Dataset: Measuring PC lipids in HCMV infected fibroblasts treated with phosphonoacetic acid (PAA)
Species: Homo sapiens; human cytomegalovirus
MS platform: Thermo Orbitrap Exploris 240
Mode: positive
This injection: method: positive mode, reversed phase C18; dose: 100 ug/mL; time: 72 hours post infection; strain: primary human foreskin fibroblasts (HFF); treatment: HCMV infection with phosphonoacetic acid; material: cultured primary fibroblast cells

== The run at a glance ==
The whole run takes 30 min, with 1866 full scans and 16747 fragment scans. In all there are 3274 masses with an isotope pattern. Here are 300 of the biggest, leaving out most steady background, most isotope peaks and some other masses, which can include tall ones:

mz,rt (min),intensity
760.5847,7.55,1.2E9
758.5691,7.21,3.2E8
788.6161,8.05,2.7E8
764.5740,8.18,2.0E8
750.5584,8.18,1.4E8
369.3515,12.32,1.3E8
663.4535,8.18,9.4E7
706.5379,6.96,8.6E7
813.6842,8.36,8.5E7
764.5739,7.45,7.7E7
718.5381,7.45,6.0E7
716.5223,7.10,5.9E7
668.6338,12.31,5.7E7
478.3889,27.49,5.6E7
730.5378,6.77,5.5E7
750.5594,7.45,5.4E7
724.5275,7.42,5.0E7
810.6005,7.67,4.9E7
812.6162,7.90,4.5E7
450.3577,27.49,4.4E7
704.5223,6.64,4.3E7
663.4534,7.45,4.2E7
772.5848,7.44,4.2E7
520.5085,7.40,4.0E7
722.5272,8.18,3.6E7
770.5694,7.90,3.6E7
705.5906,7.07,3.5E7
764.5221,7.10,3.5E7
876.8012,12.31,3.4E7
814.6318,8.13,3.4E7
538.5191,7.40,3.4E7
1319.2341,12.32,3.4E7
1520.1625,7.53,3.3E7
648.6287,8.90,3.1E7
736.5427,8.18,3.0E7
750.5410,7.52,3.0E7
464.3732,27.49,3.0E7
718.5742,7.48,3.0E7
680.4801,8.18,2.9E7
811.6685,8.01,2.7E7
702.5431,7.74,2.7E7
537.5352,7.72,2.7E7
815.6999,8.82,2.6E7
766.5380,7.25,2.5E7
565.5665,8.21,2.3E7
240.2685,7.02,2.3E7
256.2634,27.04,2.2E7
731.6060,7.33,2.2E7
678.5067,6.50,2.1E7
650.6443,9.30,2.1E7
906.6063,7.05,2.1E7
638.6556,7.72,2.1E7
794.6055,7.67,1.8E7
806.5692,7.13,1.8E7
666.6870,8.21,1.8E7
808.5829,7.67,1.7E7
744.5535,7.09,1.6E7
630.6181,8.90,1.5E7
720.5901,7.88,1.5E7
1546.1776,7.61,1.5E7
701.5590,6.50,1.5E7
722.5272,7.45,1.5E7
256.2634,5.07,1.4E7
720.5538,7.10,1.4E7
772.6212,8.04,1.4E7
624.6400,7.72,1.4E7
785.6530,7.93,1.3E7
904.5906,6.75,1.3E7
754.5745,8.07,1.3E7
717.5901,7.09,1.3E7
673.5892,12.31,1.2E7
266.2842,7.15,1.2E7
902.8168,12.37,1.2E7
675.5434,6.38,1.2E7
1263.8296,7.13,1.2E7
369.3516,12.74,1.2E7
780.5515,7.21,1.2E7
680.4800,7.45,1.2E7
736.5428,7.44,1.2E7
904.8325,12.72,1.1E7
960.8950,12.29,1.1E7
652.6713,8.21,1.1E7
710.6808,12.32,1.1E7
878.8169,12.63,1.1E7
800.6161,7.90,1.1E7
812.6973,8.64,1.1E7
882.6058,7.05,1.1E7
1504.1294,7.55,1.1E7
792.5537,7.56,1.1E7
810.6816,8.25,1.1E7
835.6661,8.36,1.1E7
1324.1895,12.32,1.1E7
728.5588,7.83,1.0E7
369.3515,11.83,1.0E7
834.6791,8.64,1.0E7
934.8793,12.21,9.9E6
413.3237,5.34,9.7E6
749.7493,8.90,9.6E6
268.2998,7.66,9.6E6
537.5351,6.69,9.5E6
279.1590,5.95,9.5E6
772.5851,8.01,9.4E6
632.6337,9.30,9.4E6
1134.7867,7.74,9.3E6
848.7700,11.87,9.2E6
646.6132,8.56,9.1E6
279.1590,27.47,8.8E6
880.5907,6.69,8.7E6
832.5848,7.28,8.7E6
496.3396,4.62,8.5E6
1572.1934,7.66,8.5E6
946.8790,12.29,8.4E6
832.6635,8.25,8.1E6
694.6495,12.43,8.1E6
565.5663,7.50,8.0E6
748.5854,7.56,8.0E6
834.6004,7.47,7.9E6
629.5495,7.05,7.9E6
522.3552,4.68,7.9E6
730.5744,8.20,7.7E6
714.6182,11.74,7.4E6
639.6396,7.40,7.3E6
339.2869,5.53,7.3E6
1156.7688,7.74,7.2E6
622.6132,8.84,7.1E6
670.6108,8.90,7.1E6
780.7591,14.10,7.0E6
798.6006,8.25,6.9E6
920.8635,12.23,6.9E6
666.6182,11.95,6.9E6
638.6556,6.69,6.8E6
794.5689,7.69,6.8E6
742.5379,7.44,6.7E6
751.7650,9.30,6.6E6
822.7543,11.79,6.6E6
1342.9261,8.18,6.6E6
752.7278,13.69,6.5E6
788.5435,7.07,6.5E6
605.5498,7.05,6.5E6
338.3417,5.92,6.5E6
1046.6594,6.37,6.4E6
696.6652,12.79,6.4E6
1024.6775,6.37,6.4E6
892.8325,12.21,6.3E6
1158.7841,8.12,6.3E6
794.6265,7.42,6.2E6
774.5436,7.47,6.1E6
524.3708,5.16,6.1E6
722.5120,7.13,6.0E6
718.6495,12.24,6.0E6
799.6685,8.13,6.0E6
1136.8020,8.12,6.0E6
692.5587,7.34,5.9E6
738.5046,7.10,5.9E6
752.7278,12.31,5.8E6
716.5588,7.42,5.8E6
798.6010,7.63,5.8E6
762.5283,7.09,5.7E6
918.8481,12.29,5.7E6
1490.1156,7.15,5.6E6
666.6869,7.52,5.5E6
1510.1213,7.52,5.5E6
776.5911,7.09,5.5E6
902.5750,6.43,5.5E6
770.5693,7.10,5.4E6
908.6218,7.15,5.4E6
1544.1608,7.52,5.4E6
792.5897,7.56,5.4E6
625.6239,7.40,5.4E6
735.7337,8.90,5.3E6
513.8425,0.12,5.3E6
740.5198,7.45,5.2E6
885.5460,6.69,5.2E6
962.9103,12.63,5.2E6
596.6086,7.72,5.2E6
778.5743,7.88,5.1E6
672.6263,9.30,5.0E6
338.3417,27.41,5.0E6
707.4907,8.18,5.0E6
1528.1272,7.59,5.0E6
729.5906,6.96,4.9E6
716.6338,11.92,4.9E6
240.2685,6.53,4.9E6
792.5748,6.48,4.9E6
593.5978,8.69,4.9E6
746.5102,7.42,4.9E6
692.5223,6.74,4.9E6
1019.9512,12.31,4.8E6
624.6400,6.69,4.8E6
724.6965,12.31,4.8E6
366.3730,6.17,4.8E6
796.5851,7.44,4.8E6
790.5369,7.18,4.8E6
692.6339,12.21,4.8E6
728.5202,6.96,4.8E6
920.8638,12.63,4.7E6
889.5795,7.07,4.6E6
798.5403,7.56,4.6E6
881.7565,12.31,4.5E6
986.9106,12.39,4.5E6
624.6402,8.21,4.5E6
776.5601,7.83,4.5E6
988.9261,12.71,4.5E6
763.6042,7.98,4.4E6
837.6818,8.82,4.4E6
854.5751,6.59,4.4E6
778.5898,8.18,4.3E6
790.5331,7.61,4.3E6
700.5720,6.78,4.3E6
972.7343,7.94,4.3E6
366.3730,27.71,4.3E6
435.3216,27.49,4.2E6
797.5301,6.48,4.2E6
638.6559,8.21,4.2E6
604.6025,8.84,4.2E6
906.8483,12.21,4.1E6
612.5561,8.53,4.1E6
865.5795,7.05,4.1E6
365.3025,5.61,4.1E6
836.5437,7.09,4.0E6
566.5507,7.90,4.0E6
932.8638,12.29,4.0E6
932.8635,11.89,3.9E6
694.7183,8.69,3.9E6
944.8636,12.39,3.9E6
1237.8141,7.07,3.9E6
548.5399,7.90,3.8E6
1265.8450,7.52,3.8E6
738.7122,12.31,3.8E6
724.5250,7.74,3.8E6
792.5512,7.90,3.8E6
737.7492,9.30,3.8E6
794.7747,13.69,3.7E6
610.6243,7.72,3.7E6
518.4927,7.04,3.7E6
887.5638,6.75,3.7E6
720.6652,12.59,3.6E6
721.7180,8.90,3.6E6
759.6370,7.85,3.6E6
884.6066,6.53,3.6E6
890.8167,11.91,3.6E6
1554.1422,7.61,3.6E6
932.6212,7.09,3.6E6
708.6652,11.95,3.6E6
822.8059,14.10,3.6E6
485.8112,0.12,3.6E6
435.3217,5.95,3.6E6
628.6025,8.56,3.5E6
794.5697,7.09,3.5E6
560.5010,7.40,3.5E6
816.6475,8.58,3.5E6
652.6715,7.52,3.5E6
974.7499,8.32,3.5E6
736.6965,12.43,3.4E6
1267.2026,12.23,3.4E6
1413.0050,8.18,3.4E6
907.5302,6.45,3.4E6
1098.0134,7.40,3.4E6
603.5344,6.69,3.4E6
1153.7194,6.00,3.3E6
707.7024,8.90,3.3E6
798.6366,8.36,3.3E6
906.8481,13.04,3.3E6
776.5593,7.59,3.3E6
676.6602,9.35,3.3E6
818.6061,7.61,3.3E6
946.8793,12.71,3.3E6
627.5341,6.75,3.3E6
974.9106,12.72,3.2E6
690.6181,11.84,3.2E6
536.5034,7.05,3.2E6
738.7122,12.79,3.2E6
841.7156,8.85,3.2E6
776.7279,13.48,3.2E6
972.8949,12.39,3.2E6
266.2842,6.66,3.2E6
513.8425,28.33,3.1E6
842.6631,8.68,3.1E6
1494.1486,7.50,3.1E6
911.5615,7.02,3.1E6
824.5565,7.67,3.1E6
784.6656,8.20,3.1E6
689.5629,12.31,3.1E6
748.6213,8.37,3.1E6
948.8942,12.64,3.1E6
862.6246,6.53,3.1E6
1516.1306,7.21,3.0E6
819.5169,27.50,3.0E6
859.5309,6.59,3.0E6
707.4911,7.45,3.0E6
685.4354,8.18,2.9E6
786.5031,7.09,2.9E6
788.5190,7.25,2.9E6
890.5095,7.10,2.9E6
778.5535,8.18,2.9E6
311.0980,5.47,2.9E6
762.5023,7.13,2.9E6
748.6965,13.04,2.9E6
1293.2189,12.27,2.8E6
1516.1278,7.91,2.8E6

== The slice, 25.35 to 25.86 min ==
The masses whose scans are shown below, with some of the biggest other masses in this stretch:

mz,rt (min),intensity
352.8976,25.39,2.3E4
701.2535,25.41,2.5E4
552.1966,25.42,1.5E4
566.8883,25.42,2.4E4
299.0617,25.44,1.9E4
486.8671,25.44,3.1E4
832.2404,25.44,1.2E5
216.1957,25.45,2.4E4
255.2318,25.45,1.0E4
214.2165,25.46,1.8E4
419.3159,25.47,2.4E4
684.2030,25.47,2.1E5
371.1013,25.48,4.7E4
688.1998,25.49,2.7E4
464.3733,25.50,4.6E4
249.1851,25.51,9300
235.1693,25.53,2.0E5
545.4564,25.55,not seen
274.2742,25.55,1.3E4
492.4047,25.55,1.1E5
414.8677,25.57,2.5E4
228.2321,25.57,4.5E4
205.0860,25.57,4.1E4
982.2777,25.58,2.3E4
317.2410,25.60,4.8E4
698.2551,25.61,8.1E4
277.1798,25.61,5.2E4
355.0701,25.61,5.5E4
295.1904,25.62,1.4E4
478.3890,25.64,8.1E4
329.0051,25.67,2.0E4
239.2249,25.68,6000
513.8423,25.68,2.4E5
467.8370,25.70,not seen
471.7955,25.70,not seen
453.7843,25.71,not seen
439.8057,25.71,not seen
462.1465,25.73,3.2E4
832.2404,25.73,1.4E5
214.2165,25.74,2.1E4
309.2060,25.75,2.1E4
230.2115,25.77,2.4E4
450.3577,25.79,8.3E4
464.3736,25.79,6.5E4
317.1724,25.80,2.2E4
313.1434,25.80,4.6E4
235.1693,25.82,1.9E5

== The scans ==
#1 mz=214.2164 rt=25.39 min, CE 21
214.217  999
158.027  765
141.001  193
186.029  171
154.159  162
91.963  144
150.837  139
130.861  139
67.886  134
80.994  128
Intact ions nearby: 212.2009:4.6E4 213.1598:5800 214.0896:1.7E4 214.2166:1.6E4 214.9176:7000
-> Best ion formula, uncertain: C13H28NO+. Some main peaks are unassigned, so the spectrum may be mixed. The spectrum may be mixed.

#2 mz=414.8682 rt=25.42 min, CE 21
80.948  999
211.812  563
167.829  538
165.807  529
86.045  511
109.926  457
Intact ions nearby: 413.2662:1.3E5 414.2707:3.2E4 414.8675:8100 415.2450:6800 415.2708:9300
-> Reads as inorganic or metal-containing ion. (p = 0.65) The spectrum may be mixed.

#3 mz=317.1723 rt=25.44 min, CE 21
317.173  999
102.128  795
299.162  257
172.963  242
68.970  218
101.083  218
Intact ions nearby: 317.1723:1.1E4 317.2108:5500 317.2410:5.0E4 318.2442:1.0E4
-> Best ion formula, uncertain: C17H26NaO4+. Another ion of the same compound would help confirm this. Some main peaks are unassigned, so the spectrum may be mixed. The spectrum may be mixed.

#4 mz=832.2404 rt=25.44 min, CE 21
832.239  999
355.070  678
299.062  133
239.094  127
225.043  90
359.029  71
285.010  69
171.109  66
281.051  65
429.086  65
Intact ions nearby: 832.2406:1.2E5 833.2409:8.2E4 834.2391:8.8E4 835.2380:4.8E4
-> Reads as siloxane background ion. A better scan would help confirm this. (p = 0.93)

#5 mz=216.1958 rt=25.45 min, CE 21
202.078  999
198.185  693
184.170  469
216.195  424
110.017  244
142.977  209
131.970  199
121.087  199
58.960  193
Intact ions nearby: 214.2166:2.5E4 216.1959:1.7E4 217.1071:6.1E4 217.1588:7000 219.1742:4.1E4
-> The ion is C12H26NO2+. Some main peaks are unassigned, so the spectrum may be mixed.

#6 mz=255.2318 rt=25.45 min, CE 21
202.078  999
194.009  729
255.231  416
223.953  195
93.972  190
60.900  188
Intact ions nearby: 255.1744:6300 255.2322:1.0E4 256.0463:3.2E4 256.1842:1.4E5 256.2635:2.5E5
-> Best ion formula, uncertain: C16H31O2+. Some main peaks are unassigned, so the spectrum may be mixed.

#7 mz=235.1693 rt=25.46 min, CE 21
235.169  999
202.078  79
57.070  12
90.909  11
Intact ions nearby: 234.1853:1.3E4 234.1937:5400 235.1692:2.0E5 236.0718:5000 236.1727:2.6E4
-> Best ion formula, uncertain: C15H23O2+. A better scan would help confirm this.

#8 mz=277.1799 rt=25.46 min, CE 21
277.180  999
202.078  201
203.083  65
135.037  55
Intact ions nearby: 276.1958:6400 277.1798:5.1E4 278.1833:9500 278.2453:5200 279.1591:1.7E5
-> The ion is C17H25O3+. A better scan would help confirm this.

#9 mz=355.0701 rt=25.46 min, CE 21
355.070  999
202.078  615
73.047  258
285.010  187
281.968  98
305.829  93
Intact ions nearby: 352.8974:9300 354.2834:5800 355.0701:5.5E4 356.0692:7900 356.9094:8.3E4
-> Reads as siloxane background ion. A better scan would help confirm this. (p = 0.93)

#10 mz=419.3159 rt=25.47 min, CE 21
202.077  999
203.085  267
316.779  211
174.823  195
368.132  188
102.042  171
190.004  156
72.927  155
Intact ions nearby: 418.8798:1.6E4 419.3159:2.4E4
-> Best ion formula, uncertain: C26H43O4+. A better scan would help confirm this.

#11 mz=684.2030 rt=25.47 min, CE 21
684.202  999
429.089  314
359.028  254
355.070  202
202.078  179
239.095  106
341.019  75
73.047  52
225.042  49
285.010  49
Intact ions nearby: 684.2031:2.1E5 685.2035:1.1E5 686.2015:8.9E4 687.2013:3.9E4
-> Reads as siloxane background ion. (p = 0.95)

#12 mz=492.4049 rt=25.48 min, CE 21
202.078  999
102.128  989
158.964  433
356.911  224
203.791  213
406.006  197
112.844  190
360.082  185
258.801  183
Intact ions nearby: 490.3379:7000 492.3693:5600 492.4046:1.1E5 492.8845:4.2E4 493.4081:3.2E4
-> Best ion formula, uncertain: C30H54NO4+. A better scan would help confirm this.

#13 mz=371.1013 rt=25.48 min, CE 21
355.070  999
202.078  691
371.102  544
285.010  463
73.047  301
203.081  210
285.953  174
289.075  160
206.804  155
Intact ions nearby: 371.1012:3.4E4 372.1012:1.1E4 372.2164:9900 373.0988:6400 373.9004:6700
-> Reads as siloxane background ion. (p = 0.95)

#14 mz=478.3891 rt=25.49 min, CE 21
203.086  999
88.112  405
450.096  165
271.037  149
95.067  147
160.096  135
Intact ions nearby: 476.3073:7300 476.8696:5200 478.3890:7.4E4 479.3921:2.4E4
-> The ion is C29H52NO4+.

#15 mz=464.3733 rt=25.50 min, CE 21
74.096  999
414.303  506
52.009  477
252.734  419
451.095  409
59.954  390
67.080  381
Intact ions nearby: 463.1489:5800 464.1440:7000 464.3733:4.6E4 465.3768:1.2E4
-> Best ion formula, uncertain: C28H50NO4+. Some main peaks are unassigned, so the spectrum may be mixed.

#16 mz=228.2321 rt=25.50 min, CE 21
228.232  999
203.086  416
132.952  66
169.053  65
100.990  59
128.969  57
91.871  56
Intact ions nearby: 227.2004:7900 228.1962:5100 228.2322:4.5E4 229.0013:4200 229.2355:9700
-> Best ion formula, uncertain: C14H30NO+. A better scan would help confirm this.

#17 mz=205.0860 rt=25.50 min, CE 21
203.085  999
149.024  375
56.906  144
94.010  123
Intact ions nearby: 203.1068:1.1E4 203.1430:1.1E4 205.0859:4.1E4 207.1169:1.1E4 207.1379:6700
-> Best ion formula, uncertain: C12H13O3+.

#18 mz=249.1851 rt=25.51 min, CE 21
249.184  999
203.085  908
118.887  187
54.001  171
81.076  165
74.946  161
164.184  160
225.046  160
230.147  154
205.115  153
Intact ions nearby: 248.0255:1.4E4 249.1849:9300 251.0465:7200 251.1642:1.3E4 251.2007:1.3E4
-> Best ion formula, uncertain: C16H25O2+. A better scan would help confirm this. Some main peaks are unassigned, so the spectrum may be mixed.

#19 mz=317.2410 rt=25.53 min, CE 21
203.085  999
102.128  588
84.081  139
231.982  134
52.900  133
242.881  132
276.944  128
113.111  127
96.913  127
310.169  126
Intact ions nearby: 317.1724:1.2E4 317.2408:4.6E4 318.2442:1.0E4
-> No formula scored well. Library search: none.

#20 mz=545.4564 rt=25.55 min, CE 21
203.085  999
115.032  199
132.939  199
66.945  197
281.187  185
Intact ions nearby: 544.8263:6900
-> Tentative formulas, best first: C35H61O4+ 0.09. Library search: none.

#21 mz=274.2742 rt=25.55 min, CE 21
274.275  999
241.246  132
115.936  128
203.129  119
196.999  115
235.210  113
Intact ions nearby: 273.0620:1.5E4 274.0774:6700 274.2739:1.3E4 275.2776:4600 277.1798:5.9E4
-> Best ion formula, uncertain: C16H36NO2+.

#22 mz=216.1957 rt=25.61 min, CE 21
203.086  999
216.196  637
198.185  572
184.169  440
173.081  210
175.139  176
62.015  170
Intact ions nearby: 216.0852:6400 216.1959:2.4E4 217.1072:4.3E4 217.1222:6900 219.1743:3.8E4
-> C12H26NO2+; most likely C12H25NO2 as [M+H]+. No structure assigned.

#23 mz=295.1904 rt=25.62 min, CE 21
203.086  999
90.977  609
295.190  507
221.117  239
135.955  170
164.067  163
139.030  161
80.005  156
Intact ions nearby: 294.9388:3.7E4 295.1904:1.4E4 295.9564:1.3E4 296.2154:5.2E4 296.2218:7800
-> Best ion formula, uncertain: C17H27O4+. Another ion of the same compound would help confirm this. Some main peaks are unassigned, so the spectrum may be mixed. The spectrum may be mixed.

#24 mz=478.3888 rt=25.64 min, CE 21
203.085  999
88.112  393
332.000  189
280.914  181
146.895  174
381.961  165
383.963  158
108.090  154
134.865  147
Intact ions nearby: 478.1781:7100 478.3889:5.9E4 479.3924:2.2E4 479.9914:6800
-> Best ion formula, uncertain: C29H52NO4+.

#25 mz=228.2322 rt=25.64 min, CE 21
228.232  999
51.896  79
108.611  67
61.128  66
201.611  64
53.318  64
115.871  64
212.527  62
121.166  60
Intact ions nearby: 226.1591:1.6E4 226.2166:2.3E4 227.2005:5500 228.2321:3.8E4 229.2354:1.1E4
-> Best ion formula, uncertain: C14H30NO+. A better scan would help confirm this.

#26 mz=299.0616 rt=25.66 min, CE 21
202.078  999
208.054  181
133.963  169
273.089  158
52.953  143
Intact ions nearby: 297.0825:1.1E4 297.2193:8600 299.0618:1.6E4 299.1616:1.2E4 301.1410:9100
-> Best ion formula, uncertain: C20H12OP+. Possibly formed in the source.

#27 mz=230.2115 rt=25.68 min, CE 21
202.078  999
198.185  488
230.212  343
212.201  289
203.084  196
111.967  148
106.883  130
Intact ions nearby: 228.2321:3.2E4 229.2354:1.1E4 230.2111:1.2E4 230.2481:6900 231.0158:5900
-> Best ion formula, uncertain: C13H28NO2+.

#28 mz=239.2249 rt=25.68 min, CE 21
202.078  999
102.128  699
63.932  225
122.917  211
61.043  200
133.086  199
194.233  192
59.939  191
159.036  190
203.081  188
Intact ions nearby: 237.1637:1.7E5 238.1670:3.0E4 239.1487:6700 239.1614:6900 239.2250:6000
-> No formula scored well. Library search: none. The spectrum may be mixed.

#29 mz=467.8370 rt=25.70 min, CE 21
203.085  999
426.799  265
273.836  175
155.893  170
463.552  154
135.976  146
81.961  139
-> Reads as inorganic or metal-containing ion. (p = 0.65)

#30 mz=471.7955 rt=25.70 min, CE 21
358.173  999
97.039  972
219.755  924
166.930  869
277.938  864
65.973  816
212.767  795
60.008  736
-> Reads as inorganic or metal-containing ion. (p = 0.65)

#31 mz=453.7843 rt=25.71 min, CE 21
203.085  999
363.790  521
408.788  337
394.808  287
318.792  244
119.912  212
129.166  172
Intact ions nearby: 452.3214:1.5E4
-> Reads as inorganic or metal-containing ion. A better scan would help confirm this. (p = 0.78)

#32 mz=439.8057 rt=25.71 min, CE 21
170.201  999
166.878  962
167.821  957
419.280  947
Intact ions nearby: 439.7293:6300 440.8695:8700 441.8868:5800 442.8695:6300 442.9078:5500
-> Reads as inorganic or metal-containing ion. A better scan would help confirm this. (p = 0.78)

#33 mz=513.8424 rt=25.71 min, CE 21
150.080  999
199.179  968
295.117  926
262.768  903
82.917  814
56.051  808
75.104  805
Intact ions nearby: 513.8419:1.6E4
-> Reads as inorganic or metal-containing ion. A better scan would help confirm this. (p = 0.78)

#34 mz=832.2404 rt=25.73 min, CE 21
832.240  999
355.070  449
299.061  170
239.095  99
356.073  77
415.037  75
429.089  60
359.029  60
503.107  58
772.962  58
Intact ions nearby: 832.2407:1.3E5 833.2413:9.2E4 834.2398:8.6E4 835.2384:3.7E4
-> Reads as siloxane background ion. A better scan would help confirm this. (p = 0.93)

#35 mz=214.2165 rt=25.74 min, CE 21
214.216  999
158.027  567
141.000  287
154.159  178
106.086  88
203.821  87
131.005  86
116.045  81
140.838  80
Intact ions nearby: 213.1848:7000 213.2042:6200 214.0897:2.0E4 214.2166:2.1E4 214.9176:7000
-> Best ion formula, uncertain: C13H28NO+. The spectrum may be mixed.

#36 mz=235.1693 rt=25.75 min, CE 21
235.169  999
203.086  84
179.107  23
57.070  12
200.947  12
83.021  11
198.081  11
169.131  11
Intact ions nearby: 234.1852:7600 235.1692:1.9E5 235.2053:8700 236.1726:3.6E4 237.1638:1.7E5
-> Best ion formula, uncertain: C15H23O2+.

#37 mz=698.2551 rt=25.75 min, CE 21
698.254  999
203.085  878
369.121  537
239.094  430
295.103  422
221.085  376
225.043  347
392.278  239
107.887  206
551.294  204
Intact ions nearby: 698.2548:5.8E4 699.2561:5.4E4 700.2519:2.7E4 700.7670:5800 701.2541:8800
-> Reads as siloxane background ion. A better scan would help confirm this. (p = 0.93)

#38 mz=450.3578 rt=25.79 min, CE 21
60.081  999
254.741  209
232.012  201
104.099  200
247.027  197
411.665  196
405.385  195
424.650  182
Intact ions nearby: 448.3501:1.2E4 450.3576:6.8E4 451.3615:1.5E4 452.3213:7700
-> Best ion formula, uncertain: C27H48NO4+.

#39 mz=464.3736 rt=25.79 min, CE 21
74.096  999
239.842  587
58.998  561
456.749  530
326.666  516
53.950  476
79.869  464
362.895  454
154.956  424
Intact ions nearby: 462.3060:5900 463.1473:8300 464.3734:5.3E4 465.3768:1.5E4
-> Best ion formula, uncertain: C28H50NO4+. Some main peaks are unassigned, so the spectrum may be mixed.

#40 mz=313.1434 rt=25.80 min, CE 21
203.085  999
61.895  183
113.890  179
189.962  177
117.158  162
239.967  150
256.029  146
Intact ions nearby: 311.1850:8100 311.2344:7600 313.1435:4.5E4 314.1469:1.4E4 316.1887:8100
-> Best ion formula, uncertain: C19H21O4+. (p = 0.74).
Annotated peaks: 203.085 C16H11+

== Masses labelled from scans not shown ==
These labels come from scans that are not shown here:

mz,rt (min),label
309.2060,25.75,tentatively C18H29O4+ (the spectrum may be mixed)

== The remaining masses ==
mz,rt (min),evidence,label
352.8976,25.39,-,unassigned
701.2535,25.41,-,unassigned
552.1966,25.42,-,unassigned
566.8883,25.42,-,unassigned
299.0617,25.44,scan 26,tentatively C20H12OP+
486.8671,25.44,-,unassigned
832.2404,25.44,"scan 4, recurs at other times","probably a siloxane background ion (perhaps background, or a peak's tail)"
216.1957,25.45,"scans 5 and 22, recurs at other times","probably C12H25NO2 [M+H]+ (perhaps background, or a peak's tail)"
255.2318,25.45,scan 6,tentatively C16H31O2+ (the spectrum may be mixed)
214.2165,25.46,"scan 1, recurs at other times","tentatively C13H28NO+ (the spectrum may be mixed) (perhaps background, or a peak's tail)"
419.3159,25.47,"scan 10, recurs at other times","tentatively C26H43O4+ (perhaps background, or a peak's tail)"
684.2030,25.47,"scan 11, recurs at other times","probably a siloxane background ion (perhaps background, or a peak's tail)"
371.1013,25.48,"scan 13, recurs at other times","probably a siloxane background ion (perhaps background, or a peak's tail)"
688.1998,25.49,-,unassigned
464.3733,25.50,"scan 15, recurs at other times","tentatively C28H50NO4+ (the spectrum may be mixed) (perhaps background, or a peak's tail)"
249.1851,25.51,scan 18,tentatively C16H25O2+ (the spectrum may be mixed)
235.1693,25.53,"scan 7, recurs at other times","tentatively C15H23O2+ (perhaps background, or a peak's tail)"
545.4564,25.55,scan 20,unassigned
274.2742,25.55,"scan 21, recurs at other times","tentatively C16H36NO2+ (perhaps background, or a peak's tail)"
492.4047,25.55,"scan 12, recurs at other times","tentatively C30H54NO4+ (perhaps background, or a peak's tail)"
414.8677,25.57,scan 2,probably an inorganic or metal-containing ion
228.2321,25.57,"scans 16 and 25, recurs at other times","tentatively C14H30NO+ (perhaps background, or a peak's tail)"
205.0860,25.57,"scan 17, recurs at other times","tentatively C12H13O3+ (perhaps background, or a peak's tail)"
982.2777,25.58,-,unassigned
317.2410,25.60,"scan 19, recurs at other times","unassigned (perhaps background, or a peak's tail)"
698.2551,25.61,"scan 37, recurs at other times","probably a siloxane background ion (perhaps background, or a peak's tail)"
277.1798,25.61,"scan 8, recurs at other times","probably C17H25O3+ (perhaps background, or a peak's tail)"
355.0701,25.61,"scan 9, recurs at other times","probably a siloxane background ion (perhaps background, or a peak's tail)"
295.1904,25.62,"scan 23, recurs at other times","tentatively C17H27O4+ (the spectrum may be mixed) (perhaps background, or a peak's tail)"
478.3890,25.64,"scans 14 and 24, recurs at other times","probably C29H52NO4+ (perhaps background, or a peak's tail)"
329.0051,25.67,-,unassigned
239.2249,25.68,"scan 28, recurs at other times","unassigned (perhaps background, or a peak's tail)"
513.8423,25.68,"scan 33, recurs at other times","probably an inorganic or metal-containing ion (perhaps background, or a peak's tail)"
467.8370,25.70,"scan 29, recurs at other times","probably an inorganic or metal-containing ion (not in the survey scan, so doubtful) (perhaps background, or a peak's tail)"
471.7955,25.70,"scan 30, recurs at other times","probably an inorganic or metal-containing ion (not in the survey scan, so doubtful) (perhaps background, or a peak's tail)"
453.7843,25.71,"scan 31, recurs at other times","probably an inorganic or metal-containing ion (not in the survey scan, so doubtful) (perhaps background, or a peak's tail)"
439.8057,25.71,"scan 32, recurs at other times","probably an inorganic or metal-containing ion (not in the survey scan, so doubtful) (perhaps background, or a peak's tail)"
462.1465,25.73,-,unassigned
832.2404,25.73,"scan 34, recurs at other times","probably a siloxane background ion (perhaps background, or a peak's tail)"
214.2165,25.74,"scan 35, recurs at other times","tentatively C13H28NO+ (the spectrum may be mixed) (perhaps background, or a peak's tail)"
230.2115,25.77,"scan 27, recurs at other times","tentatively C13H28NO2+ (perhaps background, or a peak's tail)"
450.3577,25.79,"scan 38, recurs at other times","tentatively C27H48NO4+ (perhaps background, or a peak's tail)"
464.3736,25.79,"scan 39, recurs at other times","tentatively C28H50NO4+ (the spectrum may be mixed) (perhaps background, or a peak's tail)"
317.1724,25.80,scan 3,tentatively C17H26NaO4+ (the spectrum may be mixed)
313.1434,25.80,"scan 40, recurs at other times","tentatively C19H21O4+ (perhaps background, or a peak's tail)"
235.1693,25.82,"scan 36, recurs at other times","tentatively C15H23O2+ (perhaps background, or a peak's tail)"